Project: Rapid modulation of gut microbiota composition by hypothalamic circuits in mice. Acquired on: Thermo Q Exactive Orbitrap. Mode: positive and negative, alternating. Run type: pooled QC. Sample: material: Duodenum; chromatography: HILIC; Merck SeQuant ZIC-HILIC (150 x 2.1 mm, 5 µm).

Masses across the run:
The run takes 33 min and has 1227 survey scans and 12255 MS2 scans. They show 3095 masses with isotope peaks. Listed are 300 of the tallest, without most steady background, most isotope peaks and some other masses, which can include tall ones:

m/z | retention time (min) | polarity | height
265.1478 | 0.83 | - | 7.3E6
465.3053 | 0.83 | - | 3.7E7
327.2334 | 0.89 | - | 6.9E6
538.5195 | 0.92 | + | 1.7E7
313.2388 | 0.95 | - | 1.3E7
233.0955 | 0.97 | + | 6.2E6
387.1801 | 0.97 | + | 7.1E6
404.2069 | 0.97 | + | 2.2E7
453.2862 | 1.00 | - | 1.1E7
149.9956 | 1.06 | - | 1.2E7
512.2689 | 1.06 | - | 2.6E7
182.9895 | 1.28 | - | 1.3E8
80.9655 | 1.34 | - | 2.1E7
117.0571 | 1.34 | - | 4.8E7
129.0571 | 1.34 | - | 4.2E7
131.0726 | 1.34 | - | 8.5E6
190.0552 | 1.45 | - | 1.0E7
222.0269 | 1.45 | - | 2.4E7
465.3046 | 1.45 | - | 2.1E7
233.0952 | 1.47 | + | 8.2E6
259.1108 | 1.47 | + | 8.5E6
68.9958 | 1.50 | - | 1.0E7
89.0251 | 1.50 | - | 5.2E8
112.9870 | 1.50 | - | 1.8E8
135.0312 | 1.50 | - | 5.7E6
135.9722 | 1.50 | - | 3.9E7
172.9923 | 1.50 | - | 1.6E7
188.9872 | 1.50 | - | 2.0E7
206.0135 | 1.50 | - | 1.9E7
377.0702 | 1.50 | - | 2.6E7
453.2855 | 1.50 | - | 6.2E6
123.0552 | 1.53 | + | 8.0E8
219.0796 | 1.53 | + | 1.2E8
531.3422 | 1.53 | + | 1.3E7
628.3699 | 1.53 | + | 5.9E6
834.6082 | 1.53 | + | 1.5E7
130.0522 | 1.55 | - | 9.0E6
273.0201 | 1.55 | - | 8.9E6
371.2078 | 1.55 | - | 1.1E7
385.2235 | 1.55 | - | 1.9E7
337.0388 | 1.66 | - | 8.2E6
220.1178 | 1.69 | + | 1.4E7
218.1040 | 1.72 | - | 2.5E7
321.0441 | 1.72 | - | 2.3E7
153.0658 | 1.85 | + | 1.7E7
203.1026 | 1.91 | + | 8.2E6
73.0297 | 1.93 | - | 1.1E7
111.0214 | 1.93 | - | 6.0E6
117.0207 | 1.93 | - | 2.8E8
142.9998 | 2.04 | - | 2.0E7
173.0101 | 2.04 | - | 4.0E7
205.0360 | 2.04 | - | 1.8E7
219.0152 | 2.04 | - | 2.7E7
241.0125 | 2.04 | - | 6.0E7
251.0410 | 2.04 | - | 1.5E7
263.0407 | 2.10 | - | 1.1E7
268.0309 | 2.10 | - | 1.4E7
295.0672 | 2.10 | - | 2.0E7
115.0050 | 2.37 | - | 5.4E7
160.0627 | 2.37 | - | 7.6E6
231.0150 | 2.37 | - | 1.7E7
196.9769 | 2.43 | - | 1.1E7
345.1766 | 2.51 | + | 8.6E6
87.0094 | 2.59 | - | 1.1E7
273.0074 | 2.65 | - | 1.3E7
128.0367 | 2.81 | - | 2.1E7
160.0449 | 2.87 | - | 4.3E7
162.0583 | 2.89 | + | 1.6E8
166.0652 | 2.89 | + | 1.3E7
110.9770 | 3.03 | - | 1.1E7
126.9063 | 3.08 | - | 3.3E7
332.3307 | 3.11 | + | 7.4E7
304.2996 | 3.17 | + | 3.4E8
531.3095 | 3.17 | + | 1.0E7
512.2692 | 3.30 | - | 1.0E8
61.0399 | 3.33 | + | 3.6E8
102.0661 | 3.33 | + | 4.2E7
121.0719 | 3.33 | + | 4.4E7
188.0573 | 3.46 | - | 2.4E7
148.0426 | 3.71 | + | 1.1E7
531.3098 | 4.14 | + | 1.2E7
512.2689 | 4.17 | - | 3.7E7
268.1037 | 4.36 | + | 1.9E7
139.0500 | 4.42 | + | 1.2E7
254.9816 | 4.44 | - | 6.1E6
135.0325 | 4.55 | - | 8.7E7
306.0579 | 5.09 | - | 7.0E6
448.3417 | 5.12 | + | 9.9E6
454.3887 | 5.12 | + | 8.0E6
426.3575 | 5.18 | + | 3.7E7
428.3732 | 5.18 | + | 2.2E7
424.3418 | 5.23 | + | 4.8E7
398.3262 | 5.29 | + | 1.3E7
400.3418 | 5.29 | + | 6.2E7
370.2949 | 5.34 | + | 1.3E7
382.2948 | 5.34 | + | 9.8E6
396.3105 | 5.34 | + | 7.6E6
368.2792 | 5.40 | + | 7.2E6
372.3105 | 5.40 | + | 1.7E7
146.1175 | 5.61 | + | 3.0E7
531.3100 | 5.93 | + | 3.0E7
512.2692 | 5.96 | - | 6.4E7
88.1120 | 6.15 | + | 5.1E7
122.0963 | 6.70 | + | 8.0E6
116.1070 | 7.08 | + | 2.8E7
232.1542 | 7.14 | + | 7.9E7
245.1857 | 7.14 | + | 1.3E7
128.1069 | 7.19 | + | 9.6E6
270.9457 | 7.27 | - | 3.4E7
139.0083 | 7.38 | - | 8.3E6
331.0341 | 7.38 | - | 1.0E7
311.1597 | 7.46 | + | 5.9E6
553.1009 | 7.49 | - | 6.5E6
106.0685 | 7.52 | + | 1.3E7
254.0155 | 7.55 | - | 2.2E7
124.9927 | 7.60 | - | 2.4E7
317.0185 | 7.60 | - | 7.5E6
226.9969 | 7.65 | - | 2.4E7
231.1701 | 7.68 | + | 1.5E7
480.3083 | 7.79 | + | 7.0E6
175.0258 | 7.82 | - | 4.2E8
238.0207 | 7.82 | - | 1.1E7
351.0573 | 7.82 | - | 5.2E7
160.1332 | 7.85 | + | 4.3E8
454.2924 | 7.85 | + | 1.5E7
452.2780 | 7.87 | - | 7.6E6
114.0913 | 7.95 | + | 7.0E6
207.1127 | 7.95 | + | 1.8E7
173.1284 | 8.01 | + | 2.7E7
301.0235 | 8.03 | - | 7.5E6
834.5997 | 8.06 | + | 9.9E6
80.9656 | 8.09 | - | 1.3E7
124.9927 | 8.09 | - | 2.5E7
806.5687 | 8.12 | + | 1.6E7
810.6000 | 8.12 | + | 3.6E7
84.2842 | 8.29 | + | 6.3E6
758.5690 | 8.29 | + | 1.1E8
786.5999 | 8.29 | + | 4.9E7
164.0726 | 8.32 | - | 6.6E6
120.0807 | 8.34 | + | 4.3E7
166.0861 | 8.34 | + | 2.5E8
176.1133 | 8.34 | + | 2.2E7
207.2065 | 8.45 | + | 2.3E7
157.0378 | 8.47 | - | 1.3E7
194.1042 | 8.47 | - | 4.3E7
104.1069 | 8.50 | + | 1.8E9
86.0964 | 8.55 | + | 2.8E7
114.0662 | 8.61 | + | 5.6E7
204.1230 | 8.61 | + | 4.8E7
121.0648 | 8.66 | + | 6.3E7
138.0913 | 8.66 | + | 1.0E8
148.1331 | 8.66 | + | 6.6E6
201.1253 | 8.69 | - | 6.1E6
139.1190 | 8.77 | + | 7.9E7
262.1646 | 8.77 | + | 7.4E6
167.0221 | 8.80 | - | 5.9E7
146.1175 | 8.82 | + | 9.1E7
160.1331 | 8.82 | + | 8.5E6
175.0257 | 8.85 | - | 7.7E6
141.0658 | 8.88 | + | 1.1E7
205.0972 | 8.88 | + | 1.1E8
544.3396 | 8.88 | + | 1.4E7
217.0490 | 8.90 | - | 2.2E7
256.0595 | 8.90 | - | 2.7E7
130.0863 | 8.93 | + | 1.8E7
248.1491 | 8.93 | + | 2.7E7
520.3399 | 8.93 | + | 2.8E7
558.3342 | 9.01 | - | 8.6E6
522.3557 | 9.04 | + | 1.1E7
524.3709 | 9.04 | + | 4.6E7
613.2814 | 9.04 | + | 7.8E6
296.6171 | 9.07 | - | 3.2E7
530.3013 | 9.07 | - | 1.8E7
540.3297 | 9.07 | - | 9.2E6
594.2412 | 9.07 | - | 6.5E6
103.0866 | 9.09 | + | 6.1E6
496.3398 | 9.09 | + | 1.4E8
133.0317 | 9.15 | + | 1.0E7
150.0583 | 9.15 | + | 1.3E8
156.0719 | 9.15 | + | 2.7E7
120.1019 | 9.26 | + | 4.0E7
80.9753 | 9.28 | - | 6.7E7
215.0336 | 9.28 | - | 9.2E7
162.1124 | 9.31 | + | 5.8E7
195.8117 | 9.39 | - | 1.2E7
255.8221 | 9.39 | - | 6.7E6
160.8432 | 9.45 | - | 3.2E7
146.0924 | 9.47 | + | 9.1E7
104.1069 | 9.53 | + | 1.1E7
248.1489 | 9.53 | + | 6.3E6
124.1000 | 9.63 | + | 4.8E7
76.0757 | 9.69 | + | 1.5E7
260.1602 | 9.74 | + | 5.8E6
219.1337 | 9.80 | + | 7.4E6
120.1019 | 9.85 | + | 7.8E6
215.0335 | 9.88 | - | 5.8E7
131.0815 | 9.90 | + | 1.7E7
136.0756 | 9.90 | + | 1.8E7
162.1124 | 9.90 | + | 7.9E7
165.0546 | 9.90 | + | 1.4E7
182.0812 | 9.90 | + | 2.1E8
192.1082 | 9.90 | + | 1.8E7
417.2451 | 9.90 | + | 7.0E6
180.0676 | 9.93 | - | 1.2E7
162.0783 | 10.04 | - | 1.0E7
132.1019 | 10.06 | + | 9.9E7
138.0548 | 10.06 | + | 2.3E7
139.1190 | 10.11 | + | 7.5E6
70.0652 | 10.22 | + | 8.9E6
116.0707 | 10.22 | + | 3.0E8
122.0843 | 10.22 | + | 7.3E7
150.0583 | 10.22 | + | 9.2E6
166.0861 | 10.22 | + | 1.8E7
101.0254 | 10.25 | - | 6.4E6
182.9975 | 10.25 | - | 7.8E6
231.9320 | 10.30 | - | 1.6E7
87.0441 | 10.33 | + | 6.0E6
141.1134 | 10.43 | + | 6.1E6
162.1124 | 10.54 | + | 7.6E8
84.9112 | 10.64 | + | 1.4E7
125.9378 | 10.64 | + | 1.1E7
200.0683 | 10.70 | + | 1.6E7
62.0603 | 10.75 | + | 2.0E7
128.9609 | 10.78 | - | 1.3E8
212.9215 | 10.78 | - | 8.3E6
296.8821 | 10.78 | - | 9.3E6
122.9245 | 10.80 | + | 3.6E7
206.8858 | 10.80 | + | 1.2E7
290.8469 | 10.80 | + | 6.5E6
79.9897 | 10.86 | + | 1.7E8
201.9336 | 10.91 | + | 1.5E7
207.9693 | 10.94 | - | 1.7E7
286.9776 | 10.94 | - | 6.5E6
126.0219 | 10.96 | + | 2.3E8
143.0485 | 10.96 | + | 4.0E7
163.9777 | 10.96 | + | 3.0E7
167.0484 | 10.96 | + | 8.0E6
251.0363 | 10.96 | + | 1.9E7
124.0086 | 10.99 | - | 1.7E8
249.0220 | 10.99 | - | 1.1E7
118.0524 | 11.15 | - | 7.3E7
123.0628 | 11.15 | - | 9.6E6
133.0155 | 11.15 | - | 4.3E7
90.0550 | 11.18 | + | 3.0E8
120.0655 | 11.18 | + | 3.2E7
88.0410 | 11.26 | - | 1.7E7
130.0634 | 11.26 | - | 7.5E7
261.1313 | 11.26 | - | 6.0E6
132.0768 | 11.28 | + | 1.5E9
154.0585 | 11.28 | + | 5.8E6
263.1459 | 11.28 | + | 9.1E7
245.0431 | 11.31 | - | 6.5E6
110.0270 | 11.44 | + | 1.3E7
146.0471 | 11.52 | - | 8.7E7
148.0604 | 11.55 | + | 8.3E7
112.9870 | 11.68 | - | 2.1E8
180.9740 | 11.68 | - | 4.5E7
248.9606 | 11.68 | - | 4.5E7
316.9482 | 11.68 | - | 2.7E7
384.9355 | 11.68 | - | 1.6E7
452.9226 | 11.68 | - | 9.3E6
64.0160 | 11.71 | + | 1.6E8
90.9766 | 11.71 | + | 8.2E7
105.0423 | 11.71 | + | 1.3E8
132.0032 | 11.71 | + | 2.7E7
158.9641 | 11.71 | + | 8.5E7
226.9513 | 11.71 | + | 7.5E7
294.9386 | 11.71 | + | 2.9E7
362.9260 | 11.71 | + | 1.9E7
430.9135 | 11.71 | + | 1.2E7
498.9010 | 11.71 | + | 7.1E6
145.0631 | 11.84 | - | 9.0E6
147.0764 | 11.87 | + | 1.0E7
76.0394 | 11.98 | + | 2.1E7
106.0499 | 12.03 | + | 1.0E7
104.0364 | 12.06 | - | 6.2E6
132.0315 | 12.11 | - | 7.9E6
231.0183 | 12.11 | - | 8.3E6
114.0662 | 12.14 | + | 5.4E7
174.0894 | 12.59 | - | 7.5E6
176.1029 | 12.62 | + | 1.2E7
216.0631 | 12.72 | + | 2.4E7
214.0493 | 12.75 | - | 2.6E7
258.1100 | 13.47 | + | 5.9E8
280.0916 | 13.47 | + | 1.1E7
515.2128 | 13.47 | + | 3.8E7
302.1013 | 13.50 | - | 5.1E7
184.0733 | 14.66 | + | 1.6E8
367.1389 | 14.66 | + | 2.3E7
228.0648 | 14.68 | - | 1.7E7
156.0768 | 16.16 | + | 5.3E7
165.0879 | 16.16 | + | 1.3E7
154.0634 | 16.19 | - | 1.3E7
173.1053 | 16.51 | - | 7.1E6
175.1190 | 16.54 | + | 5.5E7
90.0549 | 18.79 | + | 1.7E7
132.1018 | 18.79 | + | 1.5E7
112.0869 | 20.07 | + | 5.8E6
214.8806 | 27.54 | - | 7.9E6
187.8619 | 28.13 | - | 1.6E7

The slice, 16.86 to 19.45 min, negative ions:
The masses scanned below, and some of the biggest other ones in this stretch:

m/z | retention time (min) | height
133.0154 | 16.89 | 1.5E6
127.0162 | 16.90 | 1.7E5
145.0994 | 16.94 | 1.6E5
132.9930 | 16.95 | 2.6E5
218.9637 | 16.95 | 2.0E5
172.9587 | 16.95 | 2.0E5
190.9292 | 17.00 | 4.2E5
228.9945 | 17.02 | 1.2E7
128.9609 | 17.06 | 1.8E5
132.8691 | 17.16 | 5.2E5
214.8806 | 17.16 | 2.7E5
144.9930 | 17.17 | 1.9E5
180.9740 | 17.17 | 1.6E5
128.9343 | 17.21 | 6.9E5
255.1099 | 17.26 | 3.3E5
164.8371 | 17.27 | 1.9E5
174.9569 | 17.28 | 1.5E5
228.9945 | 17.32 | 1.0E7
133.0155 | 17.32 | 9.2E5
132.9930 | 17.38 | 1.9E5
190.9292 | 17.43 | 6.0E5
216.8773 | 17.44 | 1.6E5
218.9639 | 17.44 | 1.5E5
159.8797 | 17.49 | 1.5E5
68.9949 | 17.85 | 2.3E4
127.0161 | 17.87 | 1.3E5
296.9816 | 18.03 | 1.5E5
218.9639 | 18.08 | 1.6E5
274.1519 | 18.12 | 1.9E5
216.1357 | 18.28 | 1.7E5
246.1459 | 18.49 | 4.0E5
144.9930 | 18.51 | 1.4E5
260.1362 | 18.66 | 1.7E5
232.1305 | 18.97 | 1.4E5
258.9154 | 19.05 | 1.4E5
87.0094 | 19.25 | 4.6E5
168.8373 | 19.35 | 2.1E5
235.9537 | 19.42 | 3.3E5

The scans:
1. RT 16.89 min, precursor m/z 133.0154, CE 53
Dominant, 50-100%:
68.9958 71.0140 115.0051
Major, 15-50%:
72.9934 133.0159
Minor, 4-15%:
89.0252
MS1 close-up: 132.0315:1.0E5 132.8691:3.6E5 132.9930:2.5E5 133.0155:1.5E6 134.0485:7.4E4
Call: Tentative composition C5HN4O-. This scan alone may not settle the call.

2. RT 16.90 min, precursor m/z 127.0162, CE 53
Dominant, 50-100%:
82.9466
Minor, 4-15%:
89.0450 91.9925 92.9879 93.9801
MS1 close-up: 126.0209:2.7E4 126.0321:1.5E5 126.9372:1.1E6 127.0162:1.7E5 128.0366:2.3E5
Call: Likely inorganic or metal-containing ion. Confidence 0.65. The spectrum may be mixed.

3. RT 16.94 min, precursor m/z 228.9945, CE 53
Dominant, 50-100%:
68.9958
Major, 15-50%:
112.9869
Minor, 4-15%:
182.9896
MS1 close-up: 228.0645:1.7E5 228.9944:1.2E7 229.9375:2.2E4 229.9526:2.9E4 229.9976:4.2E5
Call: Tentative composition C4H3F6O4-. Confidence 0.84.
Peak formulas, by exact mass:
- 68.9958: CF3- (loss of C3H3F3O4)
- 182.9896: C3HF6O2- (loss of CH2O2)

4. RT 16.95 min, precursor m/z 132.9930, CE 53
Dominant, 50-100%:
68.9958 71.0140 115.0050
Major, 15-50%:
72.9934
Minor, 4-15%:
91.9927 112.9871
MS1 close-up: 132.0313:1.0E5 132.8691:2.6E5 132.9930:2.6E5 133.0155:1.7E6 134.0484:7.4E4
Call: Fragments with one fitting formula: 71.0140 C3H3O2-. No confident formula. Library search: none. The spectrum may be mixed.

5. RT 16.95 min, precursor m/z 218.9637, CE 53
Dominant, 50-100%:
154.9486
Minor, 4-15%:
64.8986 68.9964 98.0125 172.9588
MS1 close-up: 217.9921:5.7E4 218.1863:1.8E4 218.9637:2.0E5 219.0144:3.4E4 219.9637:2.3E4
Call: Tentative composition C3H7O7S2-. Confidence 0.79.
Peak formulas, by exact mass:
- 154.9486: C2H3O4S2- (loss of CH2O2 + H2O)
- 172.9588: C2H5O5S2- (loss of CH2O2)

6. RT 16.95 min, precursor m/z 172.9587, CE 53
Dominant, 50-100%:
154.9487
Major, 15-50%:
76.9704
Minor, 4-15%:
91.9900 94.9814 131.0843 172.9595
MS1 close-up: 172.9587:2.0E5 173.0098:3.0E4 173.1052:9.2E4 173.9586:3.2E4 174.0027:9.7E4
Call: Likely inorganic or metal-containing ion. Confidence 0.80.

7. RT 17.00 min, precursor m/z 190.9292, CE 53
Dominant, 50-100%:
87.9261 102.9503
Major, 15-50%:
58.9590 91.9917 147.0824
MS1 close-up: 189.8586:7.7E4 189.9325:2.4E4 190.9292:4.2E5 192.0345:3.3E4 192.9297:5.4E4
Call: Likely inorganic or metal-containing ion. Confidence 0.80.

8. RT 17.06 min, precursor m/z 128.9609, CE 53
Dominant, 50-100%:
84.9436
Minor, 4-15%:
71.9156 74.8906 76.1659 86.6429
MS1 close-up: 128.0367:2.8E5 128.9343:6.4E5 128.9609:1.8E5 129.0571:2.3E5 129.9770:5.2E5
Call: Likely inorganic or metal-containing ion. This scan alone may not settle the call. Confidence 0.78. The spectrum may be mixed.

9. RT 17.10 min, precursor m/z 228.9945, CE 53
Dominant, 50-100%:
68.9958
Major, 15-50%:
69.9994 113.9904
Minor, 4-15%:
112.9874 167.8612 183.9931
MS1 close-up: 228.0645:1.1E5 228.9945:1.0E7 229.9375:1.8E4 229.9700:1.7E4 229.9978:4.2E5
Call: Ion formula C4H3F6O4-; adduct and structure open. This scan alone may not settle the call. Confidence 0.97.
Peak formulas, by exact mass:
- 68.9958: CF3- (loss of C3H3F3O4)

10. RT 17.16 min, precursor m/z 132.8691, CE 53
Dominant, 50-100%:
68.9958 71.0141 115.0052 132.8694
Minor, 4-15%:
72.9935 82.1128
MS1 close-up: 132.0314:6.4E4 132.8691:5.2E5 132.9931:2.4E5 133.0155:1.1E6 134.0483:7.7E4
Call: No confident formula. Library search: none. The spectrum may be mixed.

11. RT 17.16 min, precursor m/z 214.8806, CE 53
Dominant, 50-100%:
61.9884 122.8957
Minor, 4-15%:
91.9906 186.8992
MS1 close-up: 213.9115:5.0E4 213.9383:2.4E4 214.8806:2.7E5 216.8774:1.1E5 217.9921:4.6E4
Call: Likely inorganic or metal-containing ion. This scan alone may not settle the call. Confidence 0.77.

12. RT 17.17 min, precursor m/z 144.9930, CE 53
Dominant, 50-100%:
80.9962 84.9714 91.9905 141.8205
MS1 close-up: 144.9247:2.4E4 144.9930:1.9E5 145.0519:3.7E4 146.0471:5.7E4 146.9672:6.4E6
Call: Tentative composition C8HO3-. Much of the strong signal is not assigned to this ion.

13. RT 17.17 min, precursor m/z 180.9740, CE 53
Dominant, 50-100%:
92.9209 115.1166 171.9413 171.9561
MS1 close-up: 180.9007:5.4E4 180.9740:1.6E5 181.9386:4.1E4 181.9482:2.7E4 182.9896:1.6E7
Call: Likely inorganic or metal-containing ion. Confidence 0.65.

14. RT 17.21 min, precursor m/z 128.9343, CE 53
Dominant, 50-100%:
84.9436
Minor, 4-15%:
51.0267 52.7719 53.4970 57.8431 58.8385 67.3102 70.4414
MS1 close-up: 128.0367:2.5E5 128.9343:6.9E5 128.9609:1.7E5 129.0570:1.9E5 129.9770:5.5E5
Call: Likely inorganic or metal-containing ion. This scan alone may not settle the call. Confidence 0.78.

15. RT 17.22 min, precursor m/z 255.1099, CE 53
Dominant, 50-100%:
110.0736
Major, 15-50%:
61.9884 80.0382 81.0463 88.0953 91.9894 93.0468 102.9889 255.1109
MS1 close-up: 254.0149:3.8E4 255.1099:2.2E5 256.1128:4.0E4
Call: Ion formula C10H15N4O4-; adduct and structure open. Confidence 1.00.
Peak formulas, by exact mass:
- 80.0382: C4H4N2-•
- 81.0463: C4H5N2- (loss of C6H10N2O4)
- 93.0468: C5H5N2- (loss of C5H10N2O4)
- 255.1109: precursor

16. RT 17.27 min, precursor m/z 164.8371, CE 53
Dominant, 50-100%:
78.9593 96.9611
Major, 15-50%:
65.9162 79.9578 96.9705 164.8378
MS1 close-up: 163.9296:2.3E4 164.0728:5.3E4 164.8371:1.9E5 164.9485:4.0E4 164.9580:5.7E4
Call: Likely inorganic or metal-containing ion. Confidence 0.80.

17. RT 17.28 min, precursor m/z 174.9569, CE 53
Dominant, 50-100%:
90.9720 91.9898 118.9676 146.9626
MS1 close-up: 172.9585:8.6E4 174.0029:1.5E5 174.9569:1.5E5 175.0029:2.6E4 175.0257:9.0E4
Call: Likely inorganic or metal-containing ion. This scan alone may not settle the call. Confidence 0.78.

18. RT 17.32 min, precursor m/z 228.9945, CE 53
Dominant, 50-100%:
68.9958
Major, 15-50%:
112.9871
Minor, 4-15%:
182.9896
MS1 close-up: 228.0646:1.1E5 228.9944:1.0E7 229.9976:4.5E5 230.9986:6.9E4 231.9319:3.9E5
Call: Tentative composition C4H3F6O4-. Confidence 0.84.
Peak formulas, by exact mass:
- 68.9958: CF3- (loss of C3H3F3O4)
- 182.9896: C3HF6O2- (loss of CH2O2)

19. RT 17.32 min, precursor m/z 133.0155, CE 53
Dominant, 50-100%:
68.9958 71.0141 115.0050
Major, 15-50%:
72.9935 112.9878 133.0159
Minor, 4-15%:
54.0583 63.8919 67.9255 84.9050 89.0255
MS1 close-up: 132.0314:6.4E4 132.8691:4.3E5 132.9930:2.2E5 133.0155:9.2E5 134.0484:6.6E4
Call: Tentative composition C5HN4O-. This scan alone may not settle the call.

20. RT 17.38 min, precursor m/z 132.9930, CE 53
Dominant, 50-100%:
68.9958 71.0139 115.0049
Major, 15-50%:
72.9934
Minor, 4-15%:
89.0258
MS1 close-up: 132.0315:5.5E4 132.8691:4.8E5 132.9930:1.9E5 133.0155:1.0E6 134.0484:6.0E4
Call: Fragments with one fitting formula: 71.0139 C3H3O2-. No confident formula. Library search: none. The spectrum may be mixed.

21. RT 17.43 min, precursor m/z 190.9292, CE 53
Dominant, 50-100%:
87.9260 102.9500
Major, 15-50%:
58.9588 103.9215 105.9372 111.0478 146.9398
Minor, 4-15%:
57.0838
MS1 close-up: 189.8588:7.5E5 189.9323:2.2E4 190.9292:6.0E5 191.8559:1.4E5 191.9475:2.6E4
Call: Likely inorganic or metal-containing ion. Confidence 0.80.

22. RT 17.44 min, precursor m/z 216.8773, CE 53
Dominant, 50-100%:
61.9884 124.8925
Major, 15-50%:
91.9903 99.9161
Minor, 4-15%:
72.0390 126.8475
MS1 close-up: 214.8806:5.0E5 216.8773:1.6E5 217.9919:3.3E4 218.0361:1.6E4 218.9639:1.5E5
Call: Likely inorganic or metal-containing ion. Confidence 0.80.

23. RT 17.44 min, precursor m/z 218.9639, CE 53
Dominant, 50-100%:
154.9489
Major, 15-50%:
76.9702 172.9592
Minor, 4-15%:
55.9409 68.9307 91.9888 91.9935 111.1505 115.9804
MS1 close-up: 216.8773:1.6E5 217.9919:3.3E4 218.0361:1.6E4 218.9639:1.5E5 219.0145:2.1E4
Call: Precursor loses CH2O2 to 172.9592, CH2O2 + H2O to 154.9489. No confident formula. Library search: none.

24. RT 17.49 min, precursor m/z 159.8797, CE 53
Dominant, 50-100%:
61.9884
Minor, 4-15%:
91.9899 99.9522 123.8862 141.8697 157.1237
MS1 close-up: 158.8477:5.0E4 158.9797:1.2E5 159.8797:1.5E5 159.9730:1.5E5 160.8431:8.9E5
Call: No confident formula. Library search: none. The spectrum may be mixed.

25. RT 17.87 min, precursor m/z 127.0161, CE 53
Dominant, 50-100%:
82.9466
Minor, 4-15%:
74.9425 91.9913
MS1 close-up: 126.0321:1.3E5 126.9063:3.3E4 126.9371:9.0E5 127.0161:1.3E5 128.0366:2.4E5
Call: Likely inorganic or metal-containing ion. This scan alone may not settle the call. Confidence 0.78. The spectrum may be mixed.

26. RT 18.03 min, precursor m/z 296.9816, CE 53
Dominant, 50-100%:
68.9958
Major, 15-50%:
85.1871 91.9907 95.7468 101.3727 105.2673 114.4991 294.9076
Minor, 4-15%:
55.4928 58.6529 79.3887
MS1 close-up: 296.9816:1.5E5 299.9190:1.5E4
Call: Tentative composition C5H4F6NaO6-. This ion alone may not settle the call.

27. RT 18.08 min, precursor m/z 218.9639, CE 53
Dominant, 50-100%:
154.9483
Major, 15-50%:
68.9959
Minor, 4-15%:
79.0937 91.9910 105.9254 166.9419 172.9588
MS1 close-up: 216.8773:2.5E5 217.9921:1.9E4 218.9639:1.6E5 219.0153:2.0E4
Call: Precursor loses CH2O2 to 172.9588, CH2O2 + H2O to 154.9483. No confident formula. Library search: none.

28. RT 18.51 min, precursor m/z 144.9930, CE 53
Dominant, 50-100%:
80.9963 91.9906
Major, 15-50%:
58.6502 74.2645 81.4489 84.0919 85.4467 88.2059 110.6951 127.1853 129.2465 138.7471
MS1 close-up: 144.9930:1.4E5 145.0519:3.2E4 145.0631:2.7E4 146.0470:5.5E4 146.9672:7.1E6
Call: Tentative composition C8HO3-. Much of the strong signal is not assigned to this ion.

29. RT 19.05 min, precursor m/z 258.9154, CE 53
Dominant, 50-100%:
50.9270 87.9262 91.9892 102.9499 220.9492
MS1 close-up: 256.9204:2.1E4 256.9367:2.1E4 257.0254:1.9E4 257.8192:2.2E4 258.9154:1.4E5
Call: Likely inorganic or metal-containing ion. Confidence 0.65.

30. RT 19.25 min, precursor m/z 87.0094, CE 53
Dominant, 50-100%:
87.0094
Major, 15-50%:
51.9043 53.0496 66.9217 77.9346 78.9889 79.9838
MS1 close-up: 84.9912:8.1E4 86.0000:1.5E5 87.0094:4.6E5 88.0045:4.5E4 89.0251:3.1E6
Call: Likely inorganic or metal-containing ion. Confidence 0.65.

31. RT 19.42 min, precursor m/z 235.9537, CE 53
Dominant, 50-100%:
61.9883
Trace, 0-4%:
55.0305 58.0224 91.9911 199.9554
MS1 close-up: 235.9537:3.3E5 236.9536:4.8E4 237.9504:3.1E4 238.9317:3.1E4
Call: Candidate ion formulas, none certain: C5H3ClN3O4S- 0.10. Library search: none.

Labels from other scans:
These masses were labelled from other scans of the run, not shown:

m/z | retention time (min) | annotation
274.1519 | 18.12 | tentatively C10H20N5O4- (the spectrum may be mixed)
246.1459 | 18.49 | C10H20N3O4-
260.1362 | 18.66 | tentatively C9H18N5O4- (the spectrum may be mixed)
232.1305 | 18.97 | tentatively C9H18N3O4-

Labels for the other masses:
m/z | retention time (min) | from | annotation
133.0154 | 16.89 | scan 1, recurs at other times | tentatively C5HN4O- (perhaps background, or a peak's tail)
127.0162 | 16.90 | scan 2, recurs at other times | probably an inorganic or metal-containing ion (perhaps background, or a peak's tail)
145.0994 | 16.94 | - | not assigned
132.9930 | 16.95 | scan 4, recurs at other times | not assigned (perhaps background, or a peak's tail)
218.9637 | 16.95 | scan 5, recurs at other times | tentatively C3H7O7S2- (perhaps background, or a peak's tail)
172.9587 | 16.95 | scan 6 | probably an inorganic or metal-containing ion
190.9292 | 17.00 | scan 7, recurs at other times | probably an inorganic or metal-containing ion (perhaps background, or a peak's tail)
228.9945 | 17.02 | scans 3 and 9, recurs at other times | tentatively C4H3F6O4- (perhaps background, or a peak's tail)
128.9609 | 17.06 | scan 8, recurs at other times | probably an inorganic or metal-containing ion (perhaps background, or a peak's tail)
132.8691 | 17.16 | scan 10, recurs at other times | not assigned (perhaps background, or a peak's tail)
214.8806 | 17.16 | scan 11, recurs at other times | probably an inorganic or metal-containing ion (perhaps background, or a peak's tail)
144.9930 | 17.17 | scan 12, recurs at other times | tentatively C8HO3- (the spectrum may be mixed) (perhaps background, or a peak's tail)
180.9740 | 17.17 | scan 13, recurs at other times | probably an inorganic or metal-containing ion (perhaps background, or a peak's tail)
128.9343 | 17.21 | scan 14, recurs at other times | probably an inorganic or metal-containing ion (perhaps background, or a peak's tail)
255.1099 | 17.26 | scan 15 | C10H15N4O4-
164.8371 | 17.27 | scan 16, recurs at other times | probably an inorganic or metal-containing ion (perhaps background, or a peak's tail)
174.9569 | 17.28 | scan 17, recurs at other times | probably an inorganic or metal-containing ion (perhaps background, or a peak's tail)
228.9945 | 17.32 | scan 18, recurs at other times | tentatively C4H3F6O4- (perhaps background, or a peak's tail)
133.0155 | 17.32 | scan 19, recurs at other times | tentatively C5HN4O- (perhaps background, or a peak's tail)
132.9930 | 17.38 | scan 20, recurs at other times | not assigned (perhaps background, or a peak's tail)
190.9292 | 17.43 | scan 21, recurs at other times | probably an inorganic or metal-containing ion (perhaps background, or a peak's tail)
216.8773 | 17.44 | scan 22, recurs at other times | probably an inorganic or metal-containing ion (perhaps background, or a peak's tail)
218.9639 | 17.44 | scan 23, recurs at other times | not assigned (perhaps background, or a peak's tail)
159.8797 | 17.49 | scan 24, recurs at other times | not assigned (perhaps background, or a peak's tail)
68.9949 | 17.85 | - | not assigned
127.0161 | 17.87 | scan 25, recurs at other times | probably an inorganic or metal-containing ion (perhaps background, or a peak's tail)
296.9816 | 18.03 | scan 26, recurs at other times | tentatively C5H4F6NaO6- (perhaps background, or a peak's tail)
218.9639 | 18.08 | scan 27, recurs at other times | not assigned (perhaps background, or a peak's tail)
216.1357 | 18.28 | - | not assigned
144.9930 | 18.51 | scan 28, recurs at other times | tentatively C8HO3- (the spectrum may be mixed) (perhaps background, or a peak's tail)
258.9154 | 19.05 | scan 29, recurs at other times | probably an inorganic or metal-containing ion (perhaps background, or a peak's tail)
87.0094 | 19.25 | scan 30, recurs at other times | probably an inorganic or metal-containing ion (perhaps background, or a peak's tail)
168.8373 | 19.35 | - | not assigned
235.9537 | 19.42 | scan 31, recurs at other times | not assigned (perhaps background, or a peak's tail)